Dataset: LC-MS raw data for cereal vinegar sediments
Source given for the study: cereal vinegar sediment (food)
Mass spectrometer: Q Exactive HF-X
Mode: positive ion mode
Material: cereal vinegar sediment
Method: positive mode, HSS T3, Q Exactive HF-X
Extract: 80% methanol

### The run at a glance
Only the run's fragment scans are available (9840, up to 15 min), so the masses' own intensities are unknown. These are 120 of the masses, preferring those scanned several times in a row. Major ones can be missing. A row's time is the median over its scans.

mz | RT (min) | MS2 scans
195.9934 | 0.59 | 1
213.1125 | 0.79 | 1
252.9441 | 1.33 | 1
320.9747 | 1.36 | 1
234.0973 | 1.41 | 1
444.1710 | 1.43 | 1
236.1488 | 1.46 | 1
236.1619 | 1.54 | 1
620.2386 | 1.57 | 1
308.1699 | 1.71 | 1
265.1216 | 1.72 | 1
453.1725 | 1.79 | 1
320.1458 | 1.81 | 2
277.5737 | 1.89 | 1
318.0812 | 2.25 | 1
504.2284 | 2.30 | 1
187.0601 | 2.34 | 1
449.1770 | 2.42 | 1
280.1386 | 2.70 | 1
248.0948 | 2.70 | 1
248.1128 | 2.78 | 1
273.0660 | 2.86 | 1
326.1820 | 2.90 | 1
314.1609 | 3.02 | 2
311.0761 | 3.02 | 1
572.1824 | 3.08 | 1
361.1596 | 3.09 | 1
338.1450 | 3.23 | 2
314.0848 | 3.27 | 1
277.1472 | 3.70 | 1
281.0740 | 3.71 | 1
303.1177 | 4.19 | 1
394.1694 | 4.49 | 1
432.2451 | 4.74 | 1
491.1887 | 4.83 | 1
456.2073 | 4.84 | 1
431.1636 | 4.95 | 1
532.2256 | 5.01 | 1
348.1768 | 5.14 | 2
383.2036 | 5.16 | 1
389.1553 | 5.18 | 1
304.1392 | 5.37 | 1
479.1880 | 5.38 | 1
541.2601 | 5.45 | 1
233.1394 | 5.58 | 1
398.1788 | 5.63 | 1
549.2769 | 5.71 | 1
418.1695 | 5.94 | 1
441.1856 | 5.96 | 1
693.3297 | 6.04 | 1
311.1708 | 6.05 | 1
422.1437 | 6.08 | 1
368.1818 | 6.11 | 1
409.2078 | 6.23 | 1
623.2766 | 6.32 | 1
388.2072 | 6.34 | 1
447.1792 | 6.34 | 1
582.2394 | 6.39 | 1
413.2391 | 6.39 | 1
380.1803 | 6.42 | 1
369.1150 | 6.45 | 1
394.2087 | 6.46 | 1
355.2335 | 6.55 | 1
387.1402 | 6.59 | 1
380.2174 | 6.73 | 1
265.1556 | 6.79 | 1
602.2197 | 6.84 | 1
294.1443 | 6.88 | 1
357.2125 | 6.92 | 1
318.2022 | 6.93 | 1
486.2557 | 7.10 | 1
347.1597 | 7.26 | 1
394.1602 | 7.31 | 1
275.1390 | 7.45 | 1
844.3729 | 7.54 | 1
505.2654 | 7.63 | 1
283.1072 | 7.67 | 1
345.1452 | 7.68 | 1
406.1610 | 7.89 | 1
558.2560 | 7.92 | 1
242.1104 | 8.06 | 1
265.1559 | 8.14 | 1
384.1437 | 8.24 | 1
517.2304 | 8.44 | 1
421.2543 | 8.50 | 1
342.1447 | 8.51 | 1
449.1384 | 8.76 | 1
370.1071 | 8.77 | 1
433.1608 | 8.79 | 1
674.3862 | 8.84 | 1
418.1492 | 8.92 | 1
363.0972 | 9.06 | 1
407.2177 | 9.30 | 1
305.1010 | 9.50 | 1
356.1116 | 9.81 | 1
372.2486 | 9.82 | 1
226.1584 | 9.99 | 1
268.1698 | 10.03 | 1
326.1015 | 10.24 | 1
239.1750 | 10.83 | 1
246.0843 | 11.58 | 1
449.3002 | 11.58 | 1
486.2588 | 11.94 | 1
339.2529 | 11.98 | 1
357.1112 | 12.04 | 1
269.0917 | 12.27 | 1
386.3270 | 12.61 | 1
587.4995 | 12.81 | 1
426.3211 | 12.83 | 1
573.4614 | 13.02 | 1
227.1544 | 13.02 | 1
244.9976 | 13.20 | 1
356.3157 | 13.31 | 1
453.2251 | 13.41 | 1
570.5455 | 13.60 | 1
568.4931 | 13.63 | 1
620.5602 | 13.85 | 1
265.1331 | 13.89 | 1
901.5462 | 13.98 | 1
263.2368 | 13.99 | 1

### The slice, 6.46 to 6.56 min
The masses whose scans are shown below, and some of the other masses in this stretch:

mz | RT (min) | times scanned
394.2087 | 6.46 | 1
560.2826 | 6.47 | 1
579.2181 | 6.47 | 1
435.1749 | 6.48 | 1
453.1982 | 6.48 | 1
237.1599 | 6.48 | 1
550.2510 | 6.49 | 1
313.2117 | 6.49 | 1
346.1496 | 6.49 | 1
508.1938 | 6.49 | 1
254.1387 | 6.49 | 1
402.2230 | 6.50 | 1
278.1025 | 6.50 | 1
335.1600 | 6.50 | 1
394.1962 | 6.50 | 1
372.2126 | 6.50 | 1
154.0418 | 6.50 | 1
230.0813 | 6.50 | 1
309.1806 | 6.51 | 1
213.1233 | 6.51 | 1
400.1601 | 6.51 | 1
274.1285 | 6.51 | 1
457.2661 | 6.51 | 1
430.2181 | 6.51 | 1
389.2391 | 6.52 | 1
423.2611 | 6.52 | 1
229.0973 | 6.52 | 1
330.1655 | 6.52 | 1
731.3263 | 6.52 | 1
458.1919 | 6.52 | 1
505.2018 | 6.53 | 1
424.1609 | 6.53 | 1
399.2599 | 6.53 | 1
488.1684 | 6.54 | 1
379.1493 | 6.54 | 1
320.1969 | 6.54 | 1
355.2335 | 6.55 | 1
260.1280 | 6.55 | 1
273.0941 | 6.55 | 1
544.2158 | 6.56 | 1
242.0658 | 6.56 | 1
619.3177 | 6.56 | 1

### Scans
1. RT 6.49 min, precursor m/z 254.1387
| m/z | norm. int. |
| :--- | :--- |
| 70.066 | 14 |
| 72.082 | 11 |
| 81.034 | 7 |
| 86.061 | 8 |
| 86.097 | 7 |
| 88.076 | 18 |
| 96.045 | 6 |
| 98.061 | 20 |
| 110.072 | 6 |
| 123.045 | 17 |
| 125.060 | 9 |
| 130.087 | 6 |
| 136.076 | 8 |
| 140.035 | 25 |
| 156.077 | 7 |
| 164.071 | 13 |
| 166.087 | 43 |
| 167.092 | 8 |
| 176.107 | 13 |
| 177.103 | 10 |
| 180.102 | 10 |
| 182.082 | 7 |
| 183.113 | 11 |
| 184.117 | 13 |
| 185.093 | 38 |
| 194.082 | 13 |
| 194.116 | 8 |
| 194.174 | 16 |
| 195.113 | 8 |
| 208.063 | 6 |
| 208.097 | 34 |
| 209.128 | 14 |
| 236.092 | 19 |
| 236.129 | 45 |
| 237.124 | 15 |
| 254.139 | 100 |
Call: Ion formula probably C13H20NO4+.
Structure candidates for C13H19NO4 [M+H]+, most likely first: 13% ethyl 4-[bis(2-hydroxyethyl)amino]benzoate, CCOC(=O)c1ccc(N(CCO)CCO)cc1; 87% none of these
Fragment ions: m/z 254.139 precursor; m/z 236.129 C13H18NO3+ loss of H2O; m/z 208.097 C11H14NO3+ loss of C2H6O; m/z 194.082 C10H12NO3+ loss of C3H8O; m/z 182.082 C9H12NO3+ loss of C4H8O; m/z 180.102 C10H14NO2+ loss of C3H6O2; m/z 176.107 C11H14NO+ loss of C2H6O3; m/z 166.087 C9H12NO2+ loss of C4H8O2; m/z 164.071 C9H10NO2+ loss of C4H10O2; m/z 140.035 C6H6NO3+ loss of C7H14O; m/z 136.076 C8H10NO+ loss of C5H10O3; m/z 130.087 C6H12NO2+ loss of C7H8O2; m/z 125.060 C7H9O2+ loss of C6H11NO2; m/z 123.045 C7H7O2+ loss of C6H13NO2; m/z 98.061 C5H8NO+ loss of C8H12O3; m/z 96.045 C5H6NO+ loss of C8H14O3; m/z 88.076 C4H10NO+ loss of C9H10O3; m/z 86.097 C5H12N+ loss of C8H8O4; m/z 86.061 C4H8NO+ loss of C9H12O3; m/z 81.034 C5H5O+ loss of C8H15NO3; m/z 72.082 C4H10N+ loss of C9H10O4; m/z 70.066 C4H8N+ loss of C9H12O4

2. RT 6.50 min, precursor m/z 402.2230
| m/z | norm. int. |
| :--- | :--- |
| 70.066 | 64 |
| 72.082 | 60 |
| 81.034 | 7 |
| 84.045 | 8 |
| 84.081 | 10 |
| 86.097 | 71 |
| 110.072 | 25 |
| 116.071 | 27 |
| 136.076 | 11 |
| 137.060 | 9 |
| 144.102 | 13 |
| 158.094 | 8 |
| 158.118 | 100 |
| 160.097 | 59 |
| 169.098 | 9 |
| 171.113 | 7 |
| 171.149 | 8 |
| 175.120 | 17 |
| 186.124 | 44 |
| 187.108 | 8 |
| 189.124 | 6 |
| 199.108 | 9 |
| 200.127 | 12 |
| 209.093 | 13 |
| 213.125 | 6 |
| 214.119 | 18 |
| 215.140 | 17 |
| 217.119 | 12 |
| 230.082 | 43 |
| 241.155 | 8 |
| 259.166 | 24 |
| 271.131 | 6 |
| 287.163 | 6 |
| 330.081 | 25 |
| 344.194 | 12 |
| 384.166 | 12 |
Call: Small ions: 169.098 C8H13N2O2+, 160.097 C7H14NO3+, 158.118 C8H16NO2+, 144.102 C7H14NO2+, 136.076 C8H10NO+, 116.071 C5H10NO2+, 110.072 C5H8N3+, 86.097 C5H12N+, 84.081 C5H10N+, 84.045 C4H6NO+, 81.034 C5H5O+, 72.082 C4H10N+, 70.066 C4H8N+. Often a marker: 110.072 (histidine immonium), 86.097 (leucine or isoleucine immonium), 70.066 (proline immonium); isomers are possible. Tentative formulas, best first: C18H32N3O7+, score 0.33. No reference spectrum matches.

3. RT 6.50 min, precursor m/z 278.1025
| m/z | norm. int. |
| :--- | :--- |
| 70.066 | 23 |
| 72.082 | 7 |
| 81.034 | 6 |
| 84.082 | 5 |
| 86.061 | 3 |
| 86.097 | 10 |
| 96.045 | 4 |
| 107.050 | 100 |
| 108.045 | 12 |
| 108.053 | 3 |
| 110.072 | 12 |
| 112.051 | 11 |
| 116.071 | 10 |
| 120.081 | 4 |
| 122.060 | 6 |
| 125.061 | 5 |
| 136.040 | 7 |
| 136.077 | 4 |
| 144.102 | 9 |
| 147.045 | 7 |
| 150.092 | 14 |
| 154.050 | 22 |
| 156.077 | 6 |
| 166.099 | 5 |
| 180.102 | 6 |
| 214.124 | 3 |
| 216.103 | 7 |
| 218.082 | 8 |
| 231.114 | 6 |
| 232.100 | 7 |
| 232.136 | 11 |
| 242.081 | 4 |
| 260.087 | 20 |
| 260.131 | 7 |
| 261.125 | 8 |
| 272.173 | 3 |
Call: Ion formula probably C14H16NO5+.
Fragment ions: m/z 218.082 C12H12NO3+ loss of C2H4O2; m/z 216.103 C13H14NO2+ loss of CH2O3; m/z 180.102 C10H14NO2+ loss of C4H2O3; m/z 154.050 C7H8NO3+ loss of C7H8O2; m/z 150.092 C9H12NO+ loss of C5H4O4; m/z 147.045 C9H7O2+ loss of C5H9NO3; m/z 136.077 C8H10NO+ loss of C6H6O4; m/z 136.040 C7H6NO2+ loss of C7H10O3; m/z 125.061 C7H9O2+ loss of C7H7NO3; m/z 122.060 C7H8NO+ loss of C7H8O4; m/z 116.071 C5H10NO2+ loss of C9H6O3; m/z 108.045 C6H6NO+ loss of C8H10O4; m/z 107.050 C7H7O+ loss of C7H9NO4; m/z 96.045 C5H6NO+ loss of C9H10O4; m/z 84.082 C5H10N+ loss of C9H6O5; m/z 81.034 C5H5O+ loss of C9H11NO4; m/z 72.082 C4H10N+; m/z 70.066 C4H8N+

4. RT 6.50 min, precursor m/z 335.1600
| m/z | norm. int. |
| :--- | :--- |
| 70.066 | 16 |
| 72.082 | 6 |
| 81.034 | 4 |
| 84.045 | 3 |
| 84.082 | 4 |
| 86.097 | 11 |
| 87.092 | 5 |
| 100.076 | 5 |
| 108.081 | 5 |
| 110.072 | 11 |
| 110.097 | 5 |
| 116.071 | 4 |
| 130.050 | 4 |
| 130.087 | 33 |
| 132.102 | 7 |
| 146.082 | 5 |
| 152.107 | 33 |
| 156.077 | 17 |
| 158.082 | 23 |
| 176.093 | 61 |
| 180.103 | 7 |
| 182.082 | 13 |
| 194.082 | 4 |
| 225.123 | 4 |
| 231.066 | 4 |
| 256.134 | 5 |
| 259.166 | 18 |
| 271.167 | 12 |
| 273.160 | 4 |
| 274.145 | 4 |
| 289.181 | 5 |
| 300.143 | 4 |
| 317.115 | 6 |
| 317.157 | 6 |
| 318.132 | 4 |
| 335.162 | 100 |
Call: Formula only (level 4): C17H22N2O5, [M+H]+.
Fragment ions: m/z 335.162 precursor; m/z 274.145 C16H20NO3+ loss of CH3NO2; m/z 273.160 C16H21N2O2+ loss of CH2O3; m/z 256.134 C16H18NO2+ loss of CH5NO3; m/z 231.066 C13H11O4+ loss of C4H12N2O; m/z 194.082 C10H12NO3+ loss of C7H11NO2; m/z 182.082 C9H12NO3+ loss of C8H11NO2; m/z 180.103 C10H14NO2+ loss of C7H9NO3; m/z 176.093 C7H14NO4+ loss of C10H9NO; m/z 158.082 C7H12NO3+ loss of C10H11NO2; m/z 152.107 C9H14NO+ loss of C8H9NO4; m/z 146.082 C6H12NO3+ loss of C11H11NO2; m/z 132.102 C6H14NO2+; m/z 130.087 C6H12NO2+; m/z 130.050 C5H8NO3+; m/z 116.071 C5H10NO2+; m/z 110.097 C7H12N+; m/z 108.081 C7H10N+; m/z 100.076 C5H10NO+; m/z 87.092 C4H11N2+; m/z 86.097 C5H12N+; m/z 84.082 C5H10N+; m/z 84.045 C4H6NO+; m/z 81.034 C5H5O+; m/z 72.082 C4H10N+; m/z 70.066 C4H8N+

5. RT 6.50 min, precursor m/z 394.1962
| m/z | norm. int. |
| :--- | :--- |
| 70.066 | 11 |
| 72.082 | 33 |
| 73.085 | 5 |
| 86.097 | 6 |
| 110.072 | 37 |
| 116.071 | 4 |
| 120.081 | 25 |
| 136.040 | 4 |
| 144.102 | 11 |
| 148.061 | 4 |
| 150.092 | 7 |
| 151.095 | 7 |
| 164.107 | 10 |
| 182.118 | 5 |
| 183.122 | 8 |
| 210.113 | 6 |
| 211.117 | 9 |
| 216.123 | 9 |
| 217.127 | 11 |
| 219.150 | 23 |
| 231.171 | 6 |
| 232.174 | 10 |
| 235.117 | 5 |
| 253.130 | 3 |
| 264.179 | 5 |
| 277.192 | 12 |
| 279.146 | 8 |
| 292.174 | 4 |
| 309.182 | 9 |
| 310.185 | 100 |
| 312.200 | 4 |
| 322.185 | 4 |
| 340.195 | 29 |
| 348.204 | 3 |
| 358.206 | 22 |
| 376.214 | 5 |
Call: Ion formula probably C17H29N3NaO6+. This ion alone may not settle the call.

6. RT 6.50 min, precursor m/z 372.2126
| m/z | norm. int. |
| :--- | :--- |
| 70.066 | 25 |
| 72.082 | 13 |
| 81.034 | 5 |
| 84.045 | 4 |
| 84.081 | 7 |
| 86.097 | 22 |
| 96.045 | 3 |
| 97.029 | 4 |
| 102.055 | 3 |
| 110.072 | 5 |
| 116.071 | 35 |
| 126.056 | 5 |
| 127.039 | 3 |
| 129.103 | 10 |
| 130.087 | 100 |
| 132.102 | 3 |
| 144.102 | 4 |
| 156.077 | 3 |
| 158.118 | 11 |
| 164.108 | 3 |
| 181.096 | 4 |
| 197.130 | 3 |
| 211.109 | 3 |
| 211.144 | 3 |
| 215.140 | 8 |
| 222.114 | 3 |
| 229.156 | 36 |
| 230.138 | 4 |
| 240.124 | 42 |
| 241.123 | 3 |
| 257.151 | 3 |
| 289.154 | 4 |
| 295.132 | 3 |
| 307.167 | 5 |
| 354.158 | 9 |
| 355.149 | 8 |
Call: Likely formula C17H29N3O6 ([M+H]+, ion C17H30N3O6+).
Fragment ions: m/z 307.167 C16H23N2O4+; m/z 240.124 C12H18NO4+ loss of C5H12N2O2; m/z 229.156 C11H21N2O3+ loss of C6H9NO3; m/z 215.140 C10H19N2O3+ loss of C7H11NO3; m/z 158.118 C8H16NO2+; m/z 130.087 C6H12NO2+; m/z 129.103 C6H13N2O+; m/z 126.056 C6H8NO2+; m/z 116.071 C5H10NO2+; m/z 110.072 C5H8N3+; m/z 86.097 C5H12N+; m/z 84.081 C5H10N+; m/z 81.034 C5H5O+; m/z 72.082 C4H10N+; m/z 70.066 C4H8N+

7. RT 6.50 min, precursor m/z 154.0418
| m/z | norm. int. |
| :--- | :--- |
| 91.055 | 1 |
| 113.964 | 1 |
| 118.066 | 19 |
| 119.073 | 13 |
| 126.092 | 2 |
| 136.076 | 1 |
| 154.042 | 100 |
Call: The ion is C8H9ClN+.
Structure candidates for C8H8ClN [M+H]+, most likely first: 12% 5-chloro-2,3-dihydro-1H-indole, Clc1ccc2c(c1)CCN2; 8% 4-chloro-2,3-dihydro-1H-indole, Clc1cccc2c1CCN2; 7% 7-chloro-2,3-dihydro-1H-indole, Clc1cccc2c1NCC2; 3% 6-chloro-2,3-dihydro-1H-indole, Clc1ccc2c(c1)NCC2; 70% none of these
Fragment ions: m/z 154.042 precursor; m/z 119.073 C8H9N+•; m/z 118.066 C8H8N+ loss of HCl; m/z 91.055 C7H7+ loss of CH2ClN

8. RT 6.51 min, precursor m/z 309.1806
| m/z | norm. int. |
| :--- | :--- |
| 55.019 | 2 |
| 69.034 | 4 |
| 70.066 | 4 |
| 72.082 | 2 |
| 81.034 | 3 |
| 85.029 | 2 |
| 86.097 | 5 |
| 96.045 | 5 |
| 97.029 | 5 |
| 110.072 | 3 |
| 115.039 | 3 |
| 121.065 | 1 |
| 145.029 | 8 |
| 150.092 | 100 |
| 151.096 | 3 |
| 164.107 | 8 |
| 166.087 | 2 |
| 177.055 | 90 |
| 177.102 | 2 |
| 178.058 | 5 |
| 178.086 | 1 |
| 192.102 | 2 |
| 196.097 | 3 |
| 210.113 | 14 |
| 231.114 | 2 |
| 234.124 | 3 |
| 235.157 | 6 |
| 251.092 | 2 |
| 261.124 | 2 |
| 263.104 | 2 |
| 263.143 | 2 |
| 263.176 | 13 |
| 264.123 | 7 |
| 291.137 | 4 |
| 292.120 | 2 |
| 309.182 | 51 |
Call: The ion is C16H25N2O4+.
Fragment ions: m/z 309.182 precursor; m/z 263.176 C15H23N2O2+ loss of CH2O2; m/z 210.113 C11H16NO3+ loss of C5H9NO; m/z 177.055 C10H9O3+ loss of C6H16N2O; m/z 164.107 C10H14NO+ loss of C6H11NO3; m/z 150.092 C9H12NO+ loss of C7H13NO3; m/z 145.029 C9H5O2+; m/z 97.029 C5H5O2+; m/z 96.045 C5H6NO+; m/z 86.097 C5H12N+; m/z 69.034 C4H5O+

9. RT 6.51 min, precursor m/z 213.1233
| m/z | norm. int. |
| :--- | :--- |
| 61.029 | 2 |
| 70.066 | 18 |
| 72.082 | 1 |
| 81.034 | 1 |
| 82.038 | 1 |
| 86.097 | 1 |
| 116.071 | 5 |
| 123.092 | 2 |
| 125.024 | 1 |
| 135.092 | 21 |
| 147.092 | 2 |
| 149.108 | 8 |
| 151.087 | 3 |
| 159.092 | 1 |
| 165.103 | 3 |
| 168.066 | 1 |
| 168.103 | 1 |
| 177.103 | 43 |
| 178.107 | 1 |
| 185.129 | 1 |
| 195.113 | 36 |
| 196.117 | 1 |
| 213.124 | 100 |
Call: The ion is C10H17N2O3+. Possibly formed in the source.
Fragment ions: m/z 213.124 precursor; m/z 195.113 C10H15N2O2+ loss of H2O; m/z 177.103 C10H13N2O+ loss of 2 H2O; m/z 165.103 C9H13N2O+ loss of CH4O2; m/z 151.087 C8H11N2O+ loss of C2H6O2; m/z 149.108 C9H13N2+ loss of CH2O2 + H2O; m/z 147.092 C9H11N2+; m/z 135.092 C8H11N2+ loss of C2H6O3; m/z 123.092 C7H11N2+ loss of C3H6O3; m/z 116.071 C5H10NO2+ loss of C5H7NO; m/z 70.066 C4H8N+ loss of C6H9NO3

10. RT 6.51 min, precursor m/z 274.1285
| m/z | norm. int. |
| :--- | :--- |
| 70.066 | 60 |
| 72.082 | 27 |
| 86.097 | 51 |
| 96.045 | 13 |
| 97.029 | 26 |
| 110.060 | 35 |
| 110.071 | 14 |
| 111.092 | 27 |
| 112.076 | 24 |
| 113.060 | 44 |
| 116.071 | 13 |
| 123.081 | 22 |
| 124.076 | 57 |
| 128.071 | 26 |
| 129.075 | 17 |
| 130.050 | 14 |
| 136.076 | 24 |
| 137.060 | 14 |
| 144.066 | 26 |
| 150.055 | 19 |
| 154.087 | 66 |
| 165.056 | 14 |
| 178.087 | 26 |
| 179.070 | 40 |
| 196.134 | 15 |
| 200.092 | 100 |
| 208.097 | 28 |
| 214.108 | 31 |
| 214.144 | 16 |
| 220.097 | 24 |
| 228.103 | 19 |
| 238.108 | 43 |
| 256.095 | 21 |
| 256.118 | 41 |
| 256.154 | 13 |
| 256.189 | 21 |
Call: The ion is C12H20NO6+.
Fragment ions: m/z 256.118 C12H18NO5+ loss of H2O; m/z 256.095 C12H16O6+•; m/z 238.108 C12H16NO4+ loss of 2 H2O; m/z 220.097 C12H14NO3+ loss of 3 H2O; m/z 214.108 C10H16NO4+ loss of C2H4O2; m/z 208.097 C11H14NO3+; m/z 200.092 C9H14NO4+ loss of C3H6O2; m/z 196.134 C11H18NO2+ loss of CH2O4; m/z 179.070 C10H11O3+; m/z 178.087 C10H12NO2+; m/z 165.056 C9H9O3+; m/z 154.087 C8H12NO2+ loss of C4H8O4; m/z 150.055 C8H8NO2+; m/z 144.066 C6H10NO3+ loss of C6H10O3; m/z 137.060 C8H9O2+ loss of C4H11NO4; m/z 136.076 C8H10NO+ loss of C4H10O5; m/z 130.050 C5H8NO3+ loss of C7H12O3; m/z 128.071 C6H10NO2+ loss of C6H10O4; m/z 124.076 C7H10NO+ loss of C5H10O5; m/z 123.081 C8H11O+ loss of C4H9NO5; m/z 116.071 C5H10NO2+ loss of C7H10O4; m/z 113.060 C6H9O2+ loss of C6H11NO4; m/z 112.076 C6H10NO+ loss of C6H10O5; m/z 110.060 C6H8NO+ loss of C6H12O5; m/z 97.029 C5H5O2+ loss of C7H15NO4; m/z 96.045 C5H6NO+ loss of C7H14O5; m/z 86.097 C5H12N+ loss of C7H8O6; m/z 72.082 C4H10N+; m/z 70.066 C4H8N+

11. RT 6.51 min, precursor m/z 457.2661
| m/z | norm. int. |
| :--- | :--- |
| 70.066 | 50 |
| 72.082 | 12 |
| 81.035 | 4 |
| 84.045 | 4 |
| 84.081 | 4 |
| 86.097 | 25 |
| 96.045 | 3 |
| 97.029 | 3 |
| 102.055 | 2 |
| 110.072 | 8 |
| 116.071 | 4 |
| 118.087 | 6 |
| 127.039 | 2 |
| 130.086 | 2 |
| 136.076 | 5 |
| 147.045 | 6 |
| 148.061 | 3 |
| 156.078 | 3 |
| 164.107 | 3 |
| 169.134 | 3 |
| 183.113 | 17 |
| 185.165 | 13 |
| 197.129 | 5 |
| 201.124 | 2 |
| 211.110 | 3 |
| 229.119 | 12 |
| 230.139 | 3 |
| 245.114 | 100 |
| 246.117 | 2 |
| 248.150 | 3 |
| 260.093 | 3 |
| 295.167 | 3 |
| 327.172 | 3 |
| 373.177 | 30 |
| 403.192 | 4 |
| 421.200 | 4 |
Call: Likely formula C21H36N4O7 ([M+H]+, ion C21H37N4O7+).
Fragment ions: m/z 245.114 C10H17N2O5+; m/z 229.119 C10H17N2O4+; m/z 197.129 C10H17N2O2+; m/z 185.165 C10H21N2O+; m/z 183.113 C9H15N2O2+; m/z 147.045 C9H7O2+; m/z 136.076 C8H10NO+; m/z 118.087 C5H12NO2+; m/z 110.072 C5H8N3+; m/z 86.097 C5H12N+; m/z 84.045 C4H6NO+; m/z 72.082 C4H10N+; m/z 70.066 C4H8N+

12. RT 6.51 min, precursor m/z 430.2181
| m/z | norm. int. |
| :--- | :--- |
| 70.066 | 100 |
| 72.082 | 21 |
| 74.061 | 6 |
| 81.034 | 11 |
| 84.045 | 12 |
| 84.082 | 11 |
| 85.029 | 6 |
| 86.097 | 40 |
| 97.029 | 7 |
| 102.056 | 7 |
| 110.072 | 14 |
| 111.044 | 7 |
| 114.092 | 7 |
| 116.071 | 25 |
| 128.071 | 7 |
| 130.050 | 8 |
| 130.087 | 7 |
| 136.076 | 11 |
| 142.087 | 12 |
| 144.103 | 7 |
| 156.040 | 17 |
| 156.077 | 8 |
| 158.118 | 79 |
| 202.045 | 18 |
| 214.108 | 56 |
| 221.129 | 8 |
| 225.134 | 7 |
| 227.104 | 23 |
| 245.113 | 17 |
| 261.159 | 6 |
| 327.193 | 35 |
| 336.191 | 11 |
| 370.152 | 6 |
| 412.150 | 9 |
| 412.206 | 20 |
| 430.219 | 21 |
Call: Likely formula C19H31N3O8 ([M+H]+, ion C19H32N3O8+).
Fragment ions: m/z 430.219 precursor; m/z 370.152 C17H24NO8+ loss of C2H8N2; m/z 327.193 C16H27N2O5+ loss of C3H5NO3; m/z 227.104 C10H15N2O4+; m/z 225.134 C9H21O6+; m/z 221.129 C12H17N2O2+; m/z 214.108 C10H16NO4+; m/z 158.118 C8H16NO2+; m/z 156.077 C6H10N3O2+; m/z 144.103 C7H14NO2+; m/z 142.087 C7H12NO2+; m/z 136.076 C8H10NO+; m/z 130.087 C6H12NO2+; m/z 130.050 C5H8NO3+; m/z 128.071 C6H10NO2+; m/z 116.071 C5H10NO2+; m/z 114.092 C6H12NO+; m/z 111.044 C6H7O2+; m/z 110.072 C5H8N3+; m/z 102.056 C4H8NO2+; m/z 97.029 C5H5O2+; m/z 86.097 C5H12N+; m/z 85.029 C4H5O2+; m/z 84.082 C5H10N+; m/z 84.045 C4H6NO+; m/z 81.034 C5H5O+; m/z 74.061 C3H8NO+; m/z 72.082 C4H10N+; m/z 70.066 C4H8N+

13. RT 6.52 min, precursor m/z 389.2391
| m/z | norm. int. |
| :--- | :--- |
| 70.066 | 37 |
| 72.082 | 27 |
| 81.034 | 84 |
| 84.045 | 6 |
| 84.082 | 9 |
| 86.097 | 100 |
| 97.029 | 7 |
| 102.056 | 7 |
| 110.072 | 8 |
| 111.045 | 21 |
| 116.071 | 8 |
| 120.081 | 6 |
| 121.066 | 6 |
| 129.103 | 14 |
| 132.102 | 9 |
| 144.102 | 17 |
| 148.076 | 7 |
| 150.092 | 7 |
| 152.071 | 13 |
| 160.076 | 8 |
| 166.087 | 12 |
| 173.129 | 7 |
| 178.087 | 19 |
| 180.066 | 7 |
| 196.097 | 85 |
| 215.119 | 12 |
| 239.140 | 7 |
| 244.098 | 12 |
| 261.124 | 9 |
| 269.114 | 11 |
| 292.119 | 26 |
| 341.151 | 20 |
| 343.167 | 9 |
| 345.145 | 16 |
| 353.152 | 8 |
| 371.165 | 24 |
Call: Appears at about the same time as scan 6, and together they fit one molecule, C17H29N3O6, as [M+H]+ there and [M+NH4]+ here. That would make the ion C17H33N4O6+.
Fragment ions: m/z 261.124 C14H17N2O3+; m/z 239.140 C12H19N2O3+ loss of C5H14N2O3; m/z 196.097 C10H14NO3+ loss of C7H19N3O3; m/z 180.066 C9H10NO3+; m/z 178.087 C10H12NO2+; m/z 173.129 C8H17N2O2+; m/z 166.087 C9H12NO2+; m/z 160.076 C10H10NO+; m/z 152.071 C8H10NO2+; m/z 150.092 C9H12NO+; m/z 148.076 C9H10NO+; m/z 144.102 C7H14NO2+; m/z 132.102 C6H14NO2+; m/z 129.103 C6H13N2O+; m/z 121.066 C8H9O+; m/z 120.081 C8H10N+; m/z 116.071 C5H10NO2+; m/z 111.045 C6H7O2+; m/z 110.072 C5H8N3+; m/z 102.056 C4H8NO2+; m/z 97.029 C5H5O2+; m/z 86.097 C5H12N+; m/z 84.082 C5H10N+; m/z 84.045 C4H6NO+; m/z 81.034 C5H5O+; m/z 72.082 C4H10N+; m/z 70.066 C4H8N+

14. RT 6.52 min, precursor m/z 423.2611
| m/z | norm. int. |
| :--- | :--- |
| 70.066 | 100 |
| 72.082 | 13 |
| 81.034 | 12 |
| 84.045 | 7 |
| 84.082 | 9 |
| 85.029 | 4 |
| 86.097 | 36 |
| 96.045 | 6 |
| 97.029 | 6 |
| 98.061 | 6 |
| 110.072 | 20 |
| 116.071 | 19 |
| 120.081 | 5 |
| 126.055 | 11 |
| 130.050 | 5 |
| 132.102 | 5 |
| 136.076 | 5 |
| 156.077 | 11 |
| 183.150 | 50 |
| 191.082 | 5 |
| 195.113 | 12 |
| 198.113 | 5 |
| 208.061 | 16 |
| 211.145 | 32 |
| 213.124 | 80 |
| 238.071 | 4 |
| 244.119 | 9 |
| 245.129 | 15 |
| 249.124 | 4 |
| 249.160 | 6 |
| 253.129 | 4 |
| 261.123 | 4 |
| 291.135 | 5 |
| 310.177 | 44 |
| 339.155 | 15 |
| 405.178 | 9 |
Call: Likely formula C21H34N4O5 ([M+H]+, ion C21H35N4O5+). Likely class: Polypeptides.
Structure candidates for C21H34N4O5 [M+H]+, most likely first: 12% CC(C)CC(N)C(=O)N1CCCC1C(=O)N1CCCC1C(=O)N1CCCC1C(=O)O (in silico); 9% CCC(C)C(N)C(=O)N1CCCC1C(=O)N1CCCC1C(=O)N1CCCC1C(=O)O (in silico); 79% none of these
Fragment ions: m/z 310.177 C15H24N3O4+ loss of C6H11NO; m/z 291.135 C15H19N2O4+ loss of C6H16N2O; m/z 249.124 C13H17N2O3+ loss of C8H18N2O2; m/z 245.129 C14H17N2O2+ loss of C7H18N2O3; m/z 244.119 C11H18NO5+ loss of C10H17N3; m/z 238.071 C11H12NO5+ loss of C10H23N3; m/z 213.124 C10H17N2O3+; m/z 211.145 C11H19N2O2+; m/z 208.061 C10H10NO4+; m/z 198.113 C10H16NO3+; m/z 195.113 C10H15N2O2+; m/z 191.082 C10H11N2O2+; m/z 183.150 C10H19N2O+; m/z 156.077 C6H10N3O2+; m/z 136.076 C8H10NO+; m/z 132.102 C6H14NO2+; m/z 130.050 C5H8NO3+; m/z 126.055 C6H8NO2+; m/z 120.081 C8H10N+; m/z 116.071 C5H10NO2+; m/z 110.072 C5H8N3+; m/z 98.061 C5H8NO+; m/z 97.029 C5H5O2+; m/z 96.045 C5H6NO+; m/z 86.097 C5H12N+; m/z 85.029 C4H5O2+; m/z 84.082 C5H10N+; m/z 84.045 C4H6NO+; m/z 81.034 C5H5O+; m/z 72.082 C4H10N+; m/z 70.066 C4H8N+

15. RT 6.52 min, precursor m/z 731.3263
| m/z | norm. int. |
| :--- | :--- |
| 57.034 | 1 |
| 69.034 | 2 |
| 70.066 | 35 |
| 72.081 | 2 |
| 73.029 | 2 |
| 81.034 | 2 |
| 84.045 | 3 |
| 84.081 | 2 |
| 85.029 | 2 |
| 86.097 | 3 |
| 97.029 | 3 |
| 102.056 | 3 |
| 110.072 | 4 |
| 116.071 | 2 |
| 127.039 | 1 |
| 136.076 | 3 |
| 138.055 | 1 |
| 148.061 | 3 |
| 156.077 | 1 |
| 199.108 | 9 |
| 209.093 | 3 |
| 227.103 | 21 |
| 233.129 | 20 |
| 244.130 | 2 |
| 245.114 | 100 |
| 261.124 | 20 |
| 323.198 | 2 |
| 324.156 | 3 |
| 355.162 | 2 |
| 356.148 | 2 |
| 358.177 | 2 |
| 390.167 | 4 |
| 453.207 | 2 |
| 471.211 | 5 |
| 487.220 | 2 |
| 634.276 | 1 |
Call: Likely formula C34H46N6O12 ([M+H]+, ion C34H47N6O12+). Likely class: Polypeptides.
Fragment ions: m/z 471.211 C20H31N4O9+; m/z 261.124 C14H17N2O3+; m/z 245.114 C10H17N2O5+; m/z 233.129 C13H17N2O2+; m/z 227.103 C10H15N2O4+; m/z 199.108 C9H15N2O3+; m/z 70.066 C4H8N+

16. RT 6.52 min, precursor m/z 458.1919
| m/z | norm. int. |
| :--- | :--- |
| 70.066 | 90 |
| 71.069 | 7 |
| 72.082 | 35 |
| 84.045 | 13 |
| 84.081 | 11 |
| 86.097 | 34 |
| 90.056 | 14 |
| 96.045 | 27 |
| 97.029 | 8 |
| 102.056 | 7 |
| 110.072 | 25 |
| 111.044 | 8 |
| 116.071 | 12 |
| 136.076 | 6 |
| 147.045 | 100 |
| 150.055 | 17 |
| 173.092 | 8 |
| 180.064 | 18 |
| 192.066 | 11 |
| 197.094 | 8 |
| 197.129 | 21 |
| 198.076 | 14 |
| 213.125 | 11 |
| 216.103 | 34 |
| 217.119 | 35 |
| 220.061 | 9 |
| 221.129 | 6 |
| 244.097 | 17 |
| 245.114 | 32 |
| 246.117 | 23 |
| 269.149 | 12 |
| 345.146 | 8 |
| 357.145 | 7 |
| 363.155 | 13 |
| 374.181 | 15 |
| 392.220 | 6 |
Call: Small ions: 173.092 C7H13N2O3+, 136.076 C8H10NO+, 116.071 C5H10NO2+, 111.044 C6H7O2+, 110.072 C5H8N3+, 102.056 C4H8NO2+, 97.029 C5H5O2+, 96.045 C5H6NO+, 90.056 C3H8NO2+, 86.097 C5H12N+, 84.081 C5H10N+, 84.045 C4H6NO+, 72.082 C4H10N+, 70.066 C4H8N+. Often a marker: 110.072 (histidine immonium), 86.097 (leucine or isoleucine immonium), 70.066 (proline immonium); isomers are possible. Formula: undetermined. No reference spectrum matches.

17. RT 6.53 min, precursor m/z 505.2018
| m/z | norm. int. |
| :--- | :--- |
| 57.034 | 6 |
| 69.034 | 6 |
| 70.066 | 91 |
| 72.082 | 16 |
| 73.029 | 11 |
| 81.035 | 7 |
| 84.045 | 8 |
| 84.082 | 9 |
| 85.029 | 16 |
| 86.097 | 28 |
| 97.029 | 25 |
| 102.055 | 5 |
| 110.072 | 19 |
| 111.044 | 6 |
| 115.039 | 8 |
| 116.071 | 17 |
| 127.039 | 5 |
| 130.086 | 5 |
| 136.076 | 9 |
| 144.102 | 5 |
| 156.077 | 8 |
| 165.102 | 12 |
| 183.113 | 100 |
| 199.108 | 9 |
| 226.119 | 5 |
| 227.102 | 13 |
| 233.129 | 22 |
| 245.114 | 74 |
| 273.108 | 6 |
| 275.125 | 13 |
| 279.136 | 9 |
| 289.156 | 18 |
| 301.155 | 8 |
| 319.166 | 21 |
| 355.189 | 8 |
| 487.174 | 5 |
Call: Small ions: 156.077 C6H10N3O2+, 144.102 C7H14NO2+, 136.076 C8H10NO+, 130.086 C6H12NO2+, 116.071 C5H10NO2+, 115.039 C5H7O3+, 111.044 C6H7O2+, 110.072 C5H8N3+, 102.055 C4H8NO2+, 97.029 C5H5O2+, 86.097 C5H12N+, 85.029 C4H5O2+, 84.045 C4H6NO+, 73.029 C3H5O2+, 72.082 C4H10N+, 70.066 C4H8N+, 69.034 C4H5O+, 57.034 C3H5O+. Often a marker: 110.072 (histidine immonium), 86.097 (leucine or isoleucine immonium), 70.066 (proline immonium); isomers are possible. Formula: undetermined. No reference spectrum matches.

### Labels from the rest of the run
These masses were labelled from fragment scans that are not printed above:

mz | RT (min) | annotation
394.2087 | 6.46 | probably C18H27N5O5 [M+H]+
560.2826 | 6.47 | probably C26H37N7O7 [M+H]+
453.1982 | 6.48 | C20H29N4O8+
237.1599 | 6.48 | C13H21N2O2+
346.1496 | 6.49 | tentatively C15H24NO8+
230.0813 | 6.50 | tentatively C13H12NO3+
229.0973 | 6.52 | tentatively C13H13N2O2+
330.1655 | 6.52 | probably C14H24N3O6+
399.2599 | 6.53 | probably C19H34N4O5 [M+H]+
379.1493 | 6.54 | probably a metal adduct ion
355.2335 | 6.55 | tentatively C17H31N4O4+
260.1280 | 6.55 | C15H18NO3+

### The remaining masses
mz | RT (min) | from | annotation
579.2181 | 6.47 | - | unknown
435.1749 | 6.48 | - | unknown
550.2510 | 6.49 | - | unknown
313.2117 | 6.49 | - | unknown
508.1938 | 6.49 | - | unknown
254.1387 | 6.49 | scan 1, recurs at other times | tentatively C13H20NO4+ (perhaps background, or a peak's tail)
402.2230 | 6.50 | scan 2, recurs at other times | unknown (perhaps background, or a peak's tail)
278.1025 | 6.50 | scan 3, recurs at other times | tentatively C14H16NO5+ (perhaps background, or a peak's tail)
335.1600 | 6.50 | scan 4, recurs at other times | probably C17H22N2O5 [M+H]+ (perhaps background, or a peak's tail)
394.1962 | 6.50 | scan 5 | tentatively C17H29N3NaO6+
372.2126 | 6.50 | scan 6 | probably C17H29N3O6 [M+H]+
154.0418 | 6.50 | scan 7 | C8H9ClN+
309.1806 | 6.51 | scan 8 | C16H25N2O4+
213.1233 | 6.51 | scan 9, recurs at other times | C10H17N2O3+ (perhaps background, or a peak's tail)
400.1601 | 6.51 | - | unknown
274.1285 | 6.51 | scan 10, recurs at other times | C12H20NO6+ (perhaps background, or a peak's tail)
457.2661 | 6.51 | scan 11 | probably C21H36N4O7 [M+H]+
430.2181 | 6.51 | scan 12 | probably C19H31N3O8 [M+H]+
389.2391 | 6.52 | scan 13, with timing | probably [M+NH4]+ of the molecule that gives 372.2126 (C17H29N3O6)
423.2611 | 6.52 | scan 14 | probably C21H34N4O5 [M+H]+
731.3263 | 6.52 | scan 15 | probably C34H46N6O12 [M+H]+
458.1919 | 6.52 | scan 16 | unknown
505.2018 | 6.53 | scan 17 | unknown
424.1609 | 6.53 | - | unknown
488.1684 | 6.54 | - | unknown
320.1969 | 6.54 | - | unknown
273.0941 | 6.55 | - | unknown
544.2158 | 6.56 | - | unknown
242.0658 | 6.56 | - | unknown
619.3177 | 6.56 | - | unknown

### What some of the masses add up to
- At 6.50 min, 2 masses probably come from one molecule, C17H29N3O6: 372.2126 [M+H]+ and 389.2391 [M+NH4]+.